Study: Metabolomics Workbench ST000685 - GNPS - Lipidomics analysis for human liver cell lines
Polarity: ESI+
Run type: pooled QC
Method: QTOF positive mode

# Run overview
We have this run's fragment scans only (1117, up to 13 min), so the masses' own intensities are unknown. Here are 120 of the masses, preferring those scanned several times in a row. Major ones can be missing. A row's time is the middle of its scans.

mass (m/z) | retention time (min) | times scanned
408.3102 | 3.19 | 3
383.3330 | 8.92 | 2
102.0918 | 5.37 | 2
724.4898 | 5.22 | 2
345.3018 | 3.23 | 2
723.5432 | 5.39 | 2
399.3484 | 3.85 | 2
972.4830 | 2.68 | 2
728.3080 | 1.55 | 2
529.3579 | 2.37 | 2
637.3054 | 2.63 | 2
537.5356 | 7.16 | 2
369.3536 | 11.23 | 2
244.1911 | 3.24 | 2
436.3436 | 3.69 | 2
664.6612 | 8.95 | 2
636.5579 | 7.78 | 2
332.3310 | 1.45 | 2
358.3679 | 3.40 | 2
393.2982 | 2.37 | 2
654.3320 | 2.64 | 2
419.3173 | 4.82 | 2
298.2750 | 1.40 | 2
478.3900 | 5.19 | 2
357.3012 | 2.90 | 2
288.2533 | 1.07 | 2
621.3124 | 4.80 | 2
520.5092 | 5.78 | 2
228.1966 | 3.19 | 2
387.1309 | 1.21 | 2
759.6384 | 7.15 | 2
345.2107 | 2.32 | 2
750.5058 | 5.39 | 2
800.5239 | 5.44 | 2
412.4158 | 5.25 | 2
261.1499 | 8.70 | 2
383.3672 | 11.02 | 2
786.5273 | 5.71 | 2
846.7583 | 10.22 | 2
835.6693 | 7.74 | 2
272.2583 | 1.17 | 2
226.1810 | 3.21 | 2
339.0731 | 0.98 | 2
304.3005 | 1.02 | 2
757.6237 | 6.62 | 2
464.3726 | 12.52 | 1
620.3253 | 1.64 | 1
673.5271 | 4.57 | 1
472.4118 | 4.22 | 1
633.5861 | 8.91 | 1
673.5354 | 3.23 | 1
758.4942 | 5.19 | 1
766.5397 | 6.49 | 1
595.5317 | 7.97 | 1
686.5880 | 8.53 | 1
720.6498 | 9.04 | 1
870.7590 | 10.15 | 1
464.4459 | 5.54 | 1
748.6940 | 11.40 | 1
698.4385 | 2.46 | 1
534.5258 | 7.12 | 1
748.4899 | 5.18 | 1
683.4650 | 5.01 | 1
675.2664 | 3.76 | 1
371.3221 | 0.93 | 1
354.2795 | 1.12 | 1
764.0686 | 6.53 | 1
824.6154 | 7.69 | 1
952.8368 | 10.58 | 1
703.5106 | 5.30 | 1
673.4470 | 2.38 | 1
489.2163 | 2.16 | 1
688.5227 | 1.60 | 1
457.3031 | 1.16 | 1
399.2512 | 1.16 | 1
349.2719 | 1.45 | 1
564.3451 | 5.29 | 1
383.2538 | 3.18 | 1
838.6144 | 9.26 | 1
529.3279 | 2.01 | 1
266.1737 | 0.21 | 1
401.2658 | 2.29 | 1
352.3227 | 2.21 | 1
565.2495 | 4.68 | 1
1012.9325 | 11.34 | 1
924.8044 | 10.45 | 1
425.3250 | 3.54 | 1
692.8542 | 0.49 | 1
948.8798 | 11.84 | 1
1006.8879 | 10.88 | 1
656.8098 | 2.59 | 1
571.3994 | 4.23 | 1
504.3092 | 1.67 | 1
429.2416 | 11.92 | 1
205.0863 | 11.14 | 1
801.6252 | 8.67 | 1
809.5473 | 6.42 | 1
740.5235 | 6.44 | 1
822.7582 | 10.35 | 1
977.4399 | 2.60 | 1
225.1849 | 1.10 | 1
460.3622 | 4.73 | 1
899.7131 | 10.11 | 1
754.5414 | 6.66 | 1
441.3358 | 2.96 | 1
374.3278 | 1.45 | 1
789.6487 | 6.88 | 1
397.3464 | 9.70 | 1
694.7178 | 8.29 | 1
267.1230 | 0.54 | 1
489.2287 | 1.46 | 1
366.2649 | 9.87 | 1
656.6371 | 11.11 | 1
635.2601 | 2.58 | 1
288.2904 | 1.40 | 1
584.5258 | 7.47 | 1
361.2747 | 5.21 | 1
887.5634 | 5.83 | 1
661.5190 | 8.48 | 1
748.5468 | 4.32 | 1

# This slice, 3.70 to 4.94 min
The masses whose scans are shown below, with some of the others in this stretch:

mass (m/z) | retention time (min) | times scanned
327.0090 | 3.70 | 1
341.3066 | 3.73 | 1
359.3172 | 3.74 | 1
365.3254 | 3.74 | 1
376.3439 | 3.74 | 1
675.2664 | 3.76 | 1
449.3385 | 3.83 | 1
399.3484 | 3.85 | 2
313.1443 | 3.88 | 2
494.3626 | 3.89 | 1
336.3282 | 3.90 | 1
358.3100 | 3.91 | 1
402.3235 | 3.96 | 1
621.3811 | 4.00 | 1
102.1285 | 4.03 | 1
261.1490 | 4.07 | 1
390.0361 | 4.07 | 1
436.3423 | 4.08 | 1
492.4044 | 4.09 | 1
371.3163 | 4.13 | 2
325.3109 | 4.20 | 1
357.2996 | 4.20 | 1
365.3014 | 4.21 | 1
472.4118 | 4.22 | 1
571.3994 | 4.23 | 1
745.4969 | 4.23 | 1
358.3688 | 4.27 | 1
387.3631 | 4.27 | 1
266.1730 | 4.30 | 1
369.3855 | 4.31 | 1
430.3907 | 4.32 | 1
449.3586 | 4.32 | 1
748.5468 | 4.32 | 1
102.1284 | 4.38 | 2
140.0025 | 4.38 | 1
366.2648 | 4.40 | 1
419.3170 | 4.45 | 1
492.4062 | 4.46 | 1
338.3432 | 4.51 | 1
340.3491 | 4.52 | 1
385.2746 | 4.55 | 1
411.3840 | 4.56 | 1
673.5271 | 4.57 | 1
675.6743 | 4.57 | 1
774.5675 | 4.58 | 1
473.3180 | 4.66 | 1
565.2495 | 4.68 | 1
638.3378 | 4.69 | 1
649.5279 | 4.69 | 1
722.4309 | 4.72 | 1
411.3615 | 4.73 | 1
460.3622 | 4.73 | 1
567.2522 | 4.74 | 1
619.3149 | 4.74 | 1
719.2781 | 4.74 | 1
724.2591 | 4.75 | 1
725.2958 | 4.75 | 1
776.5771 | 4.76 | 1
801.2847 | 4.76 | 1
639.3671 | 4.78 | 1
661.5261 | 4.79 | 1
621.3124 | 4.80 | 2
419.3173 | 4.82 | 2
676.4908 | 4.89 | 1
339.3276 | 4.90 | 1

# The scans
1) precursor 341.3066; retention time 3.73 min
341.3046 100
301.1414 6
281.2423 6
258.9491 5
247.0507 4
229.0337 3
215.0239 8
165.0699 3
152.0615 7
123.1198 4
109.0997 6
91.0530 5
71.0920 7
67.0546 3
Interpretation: Ion formula probably C21H41O3+.

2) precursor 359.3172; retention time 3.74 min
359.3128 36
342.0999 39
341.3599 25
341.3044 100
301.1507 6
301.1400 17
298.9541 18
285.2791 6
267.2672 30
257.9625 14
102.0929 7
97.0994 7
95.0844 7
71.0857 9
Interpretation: Probably MG 18:0, C21H42O4, as [M+H]+. A better scan would help confirm this.
Assigned peaks:
71.0857 C5H11+
95.0844 C7H11+
267.2672 C18H35O+
285.2791 C18H37O2+
341.3044 C21H41O3+
359.3128 C21H43O4+ precursor

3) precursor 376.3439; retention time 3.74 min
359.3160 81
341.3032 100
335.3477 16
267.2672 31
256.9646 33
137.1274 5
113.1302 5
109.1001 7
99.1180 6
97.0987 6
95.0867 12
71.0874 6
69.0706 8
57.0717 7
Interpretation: Appears at about the same time as scan 2, and the two masses fit one molecule, C21H42O4, as [M+H]+ there and [M+NH4]+ here. That would make the ion C21H46NO4+.
Assigned peaks:
69.0706 C5H9+
109.1001 C8H13+
267.2672 C18H35O+
341.3032 C21H41O3+
359.3160 C21H43O4+

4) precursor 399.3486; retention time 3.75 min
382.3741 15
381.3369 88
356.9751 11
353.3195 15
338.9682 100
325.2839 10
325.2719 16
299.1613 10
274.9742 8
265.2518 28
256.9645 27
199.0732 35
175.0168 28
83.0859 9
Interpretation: Ion formula probably C24H47O4+.

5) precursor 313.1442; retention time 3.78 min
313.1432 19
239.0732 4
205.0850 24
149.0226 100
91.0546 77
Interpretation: [M+H]+ of C19H20O4; a weak lead is Benzyl butyl phthalate, CCCCOC(=O)c1ccccc1C(=O)OCc1ccccc1 or something close to it.
Assigned peaks:
91.0546 C7H7+
149.0226 C8H5O3+
205.0850 C12H13O3+
313.1432 C19H21O4+ precursor

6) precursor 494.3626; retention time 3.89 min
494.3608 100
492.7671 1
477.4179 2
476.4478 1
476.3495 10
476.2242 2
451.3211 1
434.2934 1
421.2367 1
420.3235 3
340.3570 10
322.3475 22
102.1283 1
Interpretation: Probably LPE O-20:1, C25H52NO6P, as [M+H]+.
Assigned peaks:
102.1283 C6H16N+
322.3475 C22H44N+
340.3570 C22H46NO+
420.3235 C22H47NO4P+
451.3211 C23H48O6P+
476.3495 C25H51NO5P+
494.3608 C25H53NO6P+ precursor

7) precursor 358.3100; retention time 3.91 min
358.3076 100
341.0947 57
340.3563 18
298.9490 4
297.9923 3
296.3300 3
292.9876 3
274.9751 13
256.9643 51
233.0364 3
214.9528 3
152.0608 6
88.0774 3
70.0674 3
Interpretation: Ion formula C22H41NNaO+; adduct and structure open. Another ion of the same compound would help confirm this.

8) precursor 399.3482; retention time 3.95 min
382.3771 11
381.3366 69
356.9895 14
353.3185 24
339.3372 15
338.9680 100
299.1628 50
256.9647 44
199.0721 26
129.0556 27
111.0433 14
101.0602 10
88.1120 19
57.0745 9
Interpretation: Ion formula probably C24H47O4+.

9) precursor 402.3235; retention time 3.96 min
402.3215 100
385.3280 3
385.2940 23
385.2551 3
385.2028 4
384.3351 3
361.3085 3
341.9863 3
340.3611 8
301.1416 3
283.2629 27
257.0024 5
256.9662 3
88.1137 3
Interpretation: Losses from the precursor: NH3 to 385.2940. Ranked ion formulas (unconfirmed): C22H44NO5+ 0.26. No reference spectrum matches.

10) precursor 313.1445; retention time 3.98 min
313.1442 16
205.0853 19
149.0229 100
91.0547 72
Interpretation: [M+H]+ of C19H20O4; a weak lead is Benzyl butyl phthalate, CCCCOC(=O)c1ccccc1C(=O)OCc1ccccc1 or something close to it.
Assigned peaks:
91.0547 C7H7+
149.0229 C8H5O3+
205.0853 C12H13O3+
313.1442 C19H21O4+ precursor

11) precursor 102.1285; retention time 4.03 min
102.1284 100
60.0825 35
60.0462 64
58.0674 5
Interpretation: Ion formula probably C6H16N+.

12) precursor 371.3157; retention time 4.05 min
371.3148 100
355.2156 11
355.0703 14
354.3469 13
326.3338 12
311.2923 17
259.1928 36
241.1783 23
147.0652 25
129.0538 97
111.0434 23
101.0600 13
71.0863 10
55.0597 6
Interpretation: Tentatively Di(2-ethylhexyl) adipate, CCCCC(CC)COC(=O)CCCCC(=O)OCC(CC)CCCC (C22H42O4, [M+H]+). Class: Fatty Acyls. A better scan would help confirm this.
Chance of each structure for C22H42O4 [M+H]+:
Di(2-ethylhexyl) adipate, CCCCC(CC)COC(=O)CCCCC(=O)OCC(CC)CCCC (0.62)
Dioctyl adipate, CCCCCCCCOC(=O)CCCCC(=O)OCCCCCCCC (0.08)
other (0.30)
Assigned peaks:
71.0863 C5H11+
101.0600 C5H9O2+
111.0434 C6H7O2+
129.0538 C6H9O3+
147.0652 C6H11O4+
241.1783 C14H25O3+
311.2923 C20H39O2+
371.3148 C22H43O4+ precursor

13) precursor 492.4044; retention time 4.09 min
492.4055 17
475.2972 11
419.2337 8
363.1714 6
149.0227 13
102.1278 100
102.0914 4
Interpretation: Fragments with one fitting formula: 102.1278 C6H16N+. Ranked ion formulas (unconfirmed): C30H54NO4+ 0.35. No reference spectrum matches.

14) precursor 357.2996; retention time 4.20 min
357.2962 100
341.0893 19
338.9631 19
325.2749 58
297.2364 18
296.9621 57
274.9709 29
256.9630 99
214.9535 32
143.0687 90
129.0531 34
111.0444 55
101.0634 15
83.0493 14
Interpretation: Fragments with one fitting formula: 111.0444 C6H7O2+. No formula scored well. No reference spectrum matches.

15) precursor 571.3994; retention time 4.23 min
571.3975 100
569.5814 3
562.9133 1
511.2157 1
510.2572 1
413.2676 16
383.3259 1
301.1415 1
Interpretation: Ion formula probably C33H56NaO6+.
Chance of each structure for C33H56O6 [M+Na]+:
CCCCCCCCC(=O)OC1CCC2(C)C(C1)CC(O)C1C2CC(O)C2(C)C(C(C)CCC(=O)O)CCC12 (0.41)
other (0.59)
Assigned peaks:
383.3259 C25H44NaO+
413.2676 C24H38NaO4+
571.3975 C33H56NaO6+ precursor

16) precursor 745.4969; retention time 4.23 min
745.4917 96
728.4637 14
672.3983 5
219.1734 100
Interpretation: Tentatively CC(C)(C)c1cc(Cn2c(=O)n(Cc3cc(C(C)(C)C)c(O)c(C(C)(C)C)c3)c(=O)n(Cc3cc(C(C)(C)C)c(O)c(C(C)(C)C)c3)c2=O)ccc1O (C44H61N3O6, [M+NH4]+).
Chance of each structure for C44H61N3O6 [M+NH4]+:
CC(C)(C)c1cc(Cn2c(=O)n(Cc3cc(C(C)(C)C)c(O)c(C(C)(C)C)c3)c(=O)n(Cc3cc(C(C)(C)C)c(O)c(C(C)(C)C)c3)c2=O)ccc1O (0.67)
other (0.33)
Assigned peaks:
219.1734 C15H23O+
672.3983 C40H54N3O6+
728.4637 C44H62N3O6+
745.4917 C44H65N4O6+ precursor

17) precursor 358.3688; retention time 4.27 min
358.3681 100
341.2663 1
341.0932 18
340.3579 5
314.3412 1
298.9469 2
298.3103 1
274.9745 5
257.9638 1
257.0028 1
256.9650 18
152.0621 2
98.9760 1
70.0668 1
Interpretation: Ion formula probably C22H48NO2+.

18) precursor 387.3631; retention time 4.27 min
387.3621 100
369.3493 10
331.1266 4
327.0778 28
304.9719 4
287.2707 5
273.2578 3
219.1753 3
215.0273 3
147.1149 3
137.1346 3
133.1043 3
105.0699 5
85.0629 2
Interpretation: Ion formula probably C27H47O+.

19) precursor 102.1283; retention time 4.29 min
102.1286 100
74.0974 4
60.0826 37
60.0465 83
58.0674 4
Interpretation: Ion formula probably C6H16N+.

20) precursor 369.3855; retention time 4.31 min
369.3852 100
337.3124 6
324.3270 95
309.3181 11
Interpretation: Losses from the precursor: C2H7N to 324.3270. Ranked ion formulas (unconfirmed): C23H49N2O+ 0.45. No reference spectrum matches.

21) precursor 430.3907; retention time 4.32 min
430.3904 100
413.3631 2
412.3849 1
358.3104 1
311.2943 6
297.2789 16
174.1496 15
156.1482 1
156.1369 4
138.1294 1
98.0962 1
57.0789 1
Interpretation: Ion C25H52NO4+, likely [M+H]+ of C25H51NO4; structure open. Class: Fatty Acyls.
Chance of each structure for C25H51NO4 [M+H]+:
CCCCCCCCCCCCCCCC(=O)OC(C)CN(CC(C)O)CC(C)O (in silico) (0.17)
other (0.83)
Assigned peaks:
98.0962 C6H12N+
174.1496 C9H20NO2+
297.2789 C19H37O2+
311.2943 C20H39O2+
413.3631 C25H49O4+
430.3904 C25H52NO4+ precursor

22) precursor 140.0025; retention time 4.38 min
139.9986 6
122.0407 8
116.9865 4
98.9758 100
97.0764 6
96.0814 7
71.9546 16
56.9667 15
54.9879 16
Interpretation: Reads as inorganic or metal-containing ion.

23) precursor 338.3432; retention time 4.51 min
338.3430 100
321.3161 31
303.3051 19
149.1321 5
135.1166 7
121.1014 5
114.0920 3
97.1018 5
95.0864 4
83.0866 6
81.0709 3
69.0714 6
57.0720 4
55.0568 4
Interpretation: Tentatively the lipid FA 22:1 amide (C22H43NO, [M+H]+).
Assigned peaks:
81.0709 C6H9+
95.0864 C7H11+
97.1018 C7H13+
114.0920 C6H12NO+
121.1014 C9H13+
135.1166 C10H15+
149.1321 C11H17+
303.3051 C22H39+
321.3161 C22H41O+
338.3430 C22H44NO+ precursor

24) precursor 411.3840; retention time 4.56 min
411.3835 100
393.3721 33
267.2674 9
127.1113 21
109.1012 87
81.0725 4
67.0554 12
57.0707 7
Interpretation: Ion formula C26H51O3+; adduct and structure open. Class: Fatty Acyls.
Assigned peaks:
57.0707 C4H9+
109.1012 C8H13+
127.1113 C8H15O+
267.2674 C18H35O+
393.3721 C26H49O2+
411.3835 C26H51O3+ precursor

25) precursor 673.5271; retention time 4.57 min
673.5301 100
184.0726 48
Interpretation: Ion C37H74N2O6P+, likely [M+H]+ of C37H73N2O6P; structure open.
Assigned peaks:
184.0726 C5H15NO4P+
673.5301 C37H74N2O6P+ precursor

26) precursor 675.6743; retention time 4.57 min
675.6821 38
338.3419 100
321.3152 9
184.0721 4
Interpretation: Appears at about the same time as scan 23, and together they fit one molecule, C22H43NO, as [M+H]+ there and [2M+H]+ here. That would make the ion C44H87N2O2+.
Assigned peaks:
321.3152 C22H41O+
338.3419 C22H44NO+
675.6821 C44H87N2O2+ precursor

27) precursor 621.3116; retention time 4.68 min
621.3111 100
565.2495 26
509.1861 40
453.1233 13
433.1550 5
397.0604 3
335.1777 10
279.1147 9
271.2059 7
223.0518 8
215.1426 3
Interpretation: Ion C33H51O7P2+, likely [M+H]+ of C33H50O7P2; structure open. Class: Benzene and substituted derivatives.
Assigned peaks:
215.1426 C15H19O+
223.0518 C11H12O3P+
271.2059 C19H27O+
397.0604 C17H19O7P2+
433.1550 C19H31O7P2+
453.1233 C21H27O7P2+
509.1861 C25H35O7P2+
565.2495 C29H43O7P2+
621.3111 C33H51O7P2+ precursor

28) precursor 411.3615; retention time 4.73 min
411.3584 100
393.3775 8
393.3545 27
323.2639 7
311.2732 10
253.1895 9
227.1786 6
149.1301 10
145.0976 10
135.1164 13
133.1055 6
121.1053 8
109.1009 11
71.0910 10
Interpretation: Fragments with one fitting formula: 135.1164 C10H15+, 109.1009 C8H13+. No formula scored well. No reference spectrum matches.

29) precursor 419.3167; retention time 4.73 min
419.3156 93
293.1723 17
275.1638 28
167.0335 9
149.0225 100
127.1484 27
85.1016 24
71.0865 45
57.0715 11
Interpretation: Likely Diisononyl phthalate, CC(C)CCCCCCOC(=O)c1ccccc1C(=O)OCCCCCCC(C)C or a close isomer (C26H42O4, [M+H]+).
Assigned peaks:
71.0865 C5H11+
85.1016 C6H13+
127.1484 C9H19+
149.0225 C8H5O3+
167.0335 C8H7O4+
275.1638 C17H23O3+
419.3156 C26H43O4+ precursor

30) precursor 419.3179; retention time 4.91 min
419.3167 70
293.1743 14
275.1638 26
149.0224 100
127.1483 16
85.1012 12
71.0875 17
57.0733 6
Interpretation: Ion formula C26H43O4+; adduct and structure open.
Assigned peaks:
85.1012 C6H13+
127.1483 C9H19+
149.0224 C8H5O3+
275.1638 C17H23O3+
293.1743 C17H25O4+
419.3167 C26H43O4+ precursor

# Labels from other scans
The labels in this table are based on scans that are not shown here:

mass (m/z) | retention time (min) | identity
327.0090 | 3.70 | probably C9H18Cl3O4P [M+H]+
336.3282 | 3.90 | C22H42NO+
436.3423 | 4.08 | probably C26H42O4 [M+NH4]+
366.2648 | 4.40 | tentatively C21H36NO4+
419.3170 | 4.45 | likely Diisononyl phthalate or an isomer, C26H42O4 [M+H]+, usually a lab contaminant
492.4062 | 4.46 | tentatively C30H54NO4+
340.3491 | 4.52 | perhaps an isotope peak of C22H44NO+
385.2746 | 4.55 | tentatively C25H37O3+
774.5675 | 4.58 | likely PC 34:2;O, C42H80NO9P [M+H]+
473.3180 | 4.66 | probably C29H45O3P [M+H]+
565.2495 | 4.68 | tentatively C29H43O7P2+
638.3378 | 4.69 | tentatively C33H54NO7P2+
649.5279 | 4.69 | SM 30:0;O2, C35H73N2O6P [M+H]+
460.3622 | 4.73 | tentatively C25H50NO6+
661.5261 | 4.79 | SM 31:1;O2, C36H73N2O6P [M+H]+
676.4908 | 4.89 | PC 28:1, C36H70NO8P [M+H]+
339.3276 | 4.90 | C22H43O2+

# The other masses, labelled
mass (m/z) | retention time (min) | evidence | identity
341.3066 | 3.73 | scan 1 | tentatively C21H41O3+
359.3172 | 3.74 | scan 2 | likely MG 18:0, C21H42O4 [M+H]+
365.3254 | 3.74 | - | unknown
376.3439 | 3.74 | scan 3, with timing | probably [M+NH4]+ of the molecule that gives 359.3172 (likely MG 18:0)
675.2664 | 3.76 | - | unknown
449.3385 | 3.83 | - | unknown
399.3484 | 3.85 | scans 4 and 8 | tentatively C24H47O4+
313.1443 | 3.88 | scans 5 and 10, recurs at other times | tentatively Benzyl butyl phthalate or an isomer, C19H20O4 [M+H]+, usually a lab contaminant (perhaps background, or a peak's tail)
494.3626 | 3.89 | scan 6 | likely LPE O-20:1, C25H52NO6P [M+H]+
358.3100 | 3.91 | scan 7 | probably C22H41NNaO+
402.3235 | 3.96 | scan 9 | unknown
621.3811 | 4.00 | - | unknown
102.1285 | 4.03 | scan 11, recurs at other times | tentatively C6H16N+ (perhaps background, or a peak's tail)
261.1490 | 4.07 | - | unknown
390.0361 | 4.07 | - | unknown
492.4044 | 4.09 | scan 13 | unknown
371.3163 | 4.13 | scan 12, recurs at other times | tentatively Di(2-ethylhexyl) adipate, C22H42O4 [M+H]+, usually a lab contaminant (perhaps background, or a peak's tail)
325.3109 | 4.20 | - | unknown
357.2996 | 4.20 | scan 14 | unknown
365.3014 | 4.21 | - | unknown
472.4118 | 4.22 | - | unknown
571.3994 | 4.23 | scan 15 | tentatively C33H56NaO6+
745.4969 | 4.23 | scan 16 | tentatively CC(C)(C)c1cc(Cn2c(=O)n(Cc3cc(C(C)(C)C)c(O)c(C(C)(C)C)c3)c(=O)n(Cc3cc(C(C)(C)C)c(O)c(C(C)(C)C)c3)c2=O)ccc1O, C44H61N3O6 [M+NH4]+, usually a lab contaminant
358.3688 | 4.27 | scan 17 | tentatively C22H48NO2+
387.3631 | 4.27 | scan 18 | tentatively C27H47O+
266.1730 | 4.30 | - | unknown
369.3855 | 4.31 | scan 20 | unknown
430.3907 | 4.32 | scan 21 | probably C25H51NO4 [M+H]+
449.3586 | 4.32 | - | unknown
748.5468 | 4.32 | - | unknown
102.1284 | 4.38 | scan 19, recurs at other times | tentatively C6H16N+ (perhaps background, or a peak's tail)
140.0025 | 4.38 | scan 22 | probably an inorganic or metal-containing ion
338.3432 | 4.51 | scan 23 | tentatively FA 22:1 amide, C22H43NO [M+H]+, usually a lab contaminant
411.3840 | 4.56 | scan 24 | C26H51O3+
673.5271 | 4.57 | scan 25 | probably C37H73N2O6P [M+H]+
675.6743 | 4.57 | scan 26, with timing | probably [2M+H]+ of the molecule that gives 338.3432 (tentatively FA 22:1 amide), usually a lab contaminant
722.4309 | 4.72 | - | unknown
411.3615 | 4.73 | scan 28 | unknown
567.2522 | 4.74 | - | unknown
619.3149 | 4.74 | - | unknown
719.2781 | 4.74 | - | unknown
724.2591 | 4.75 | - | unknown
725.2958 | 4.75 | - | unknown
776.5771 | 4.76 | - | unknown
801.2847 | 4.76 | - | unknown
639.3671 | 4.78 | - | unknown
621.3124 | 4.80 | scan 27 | probably C33H50O7P2 [M+H]+
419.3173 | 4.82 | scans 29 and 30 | likely Diisononyl phthalate or an isomer, C26H42O4 [M+H]+, usually a lab contaminant

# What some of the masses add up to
- At 3.74 min, 2 masses probably come from one molecule, likely MG 18:0 (C21H42O4): 359.3172 [M+H]+ and 376.3439 [M+NH4]+.
- At 4.51 min, 2 masses probably come from one molecule, tentatively FA 22:1 amide (C22H43NO), usually a lab contaminant: 338.3432 [M+H]+ and 675.6743 [2M+H]+.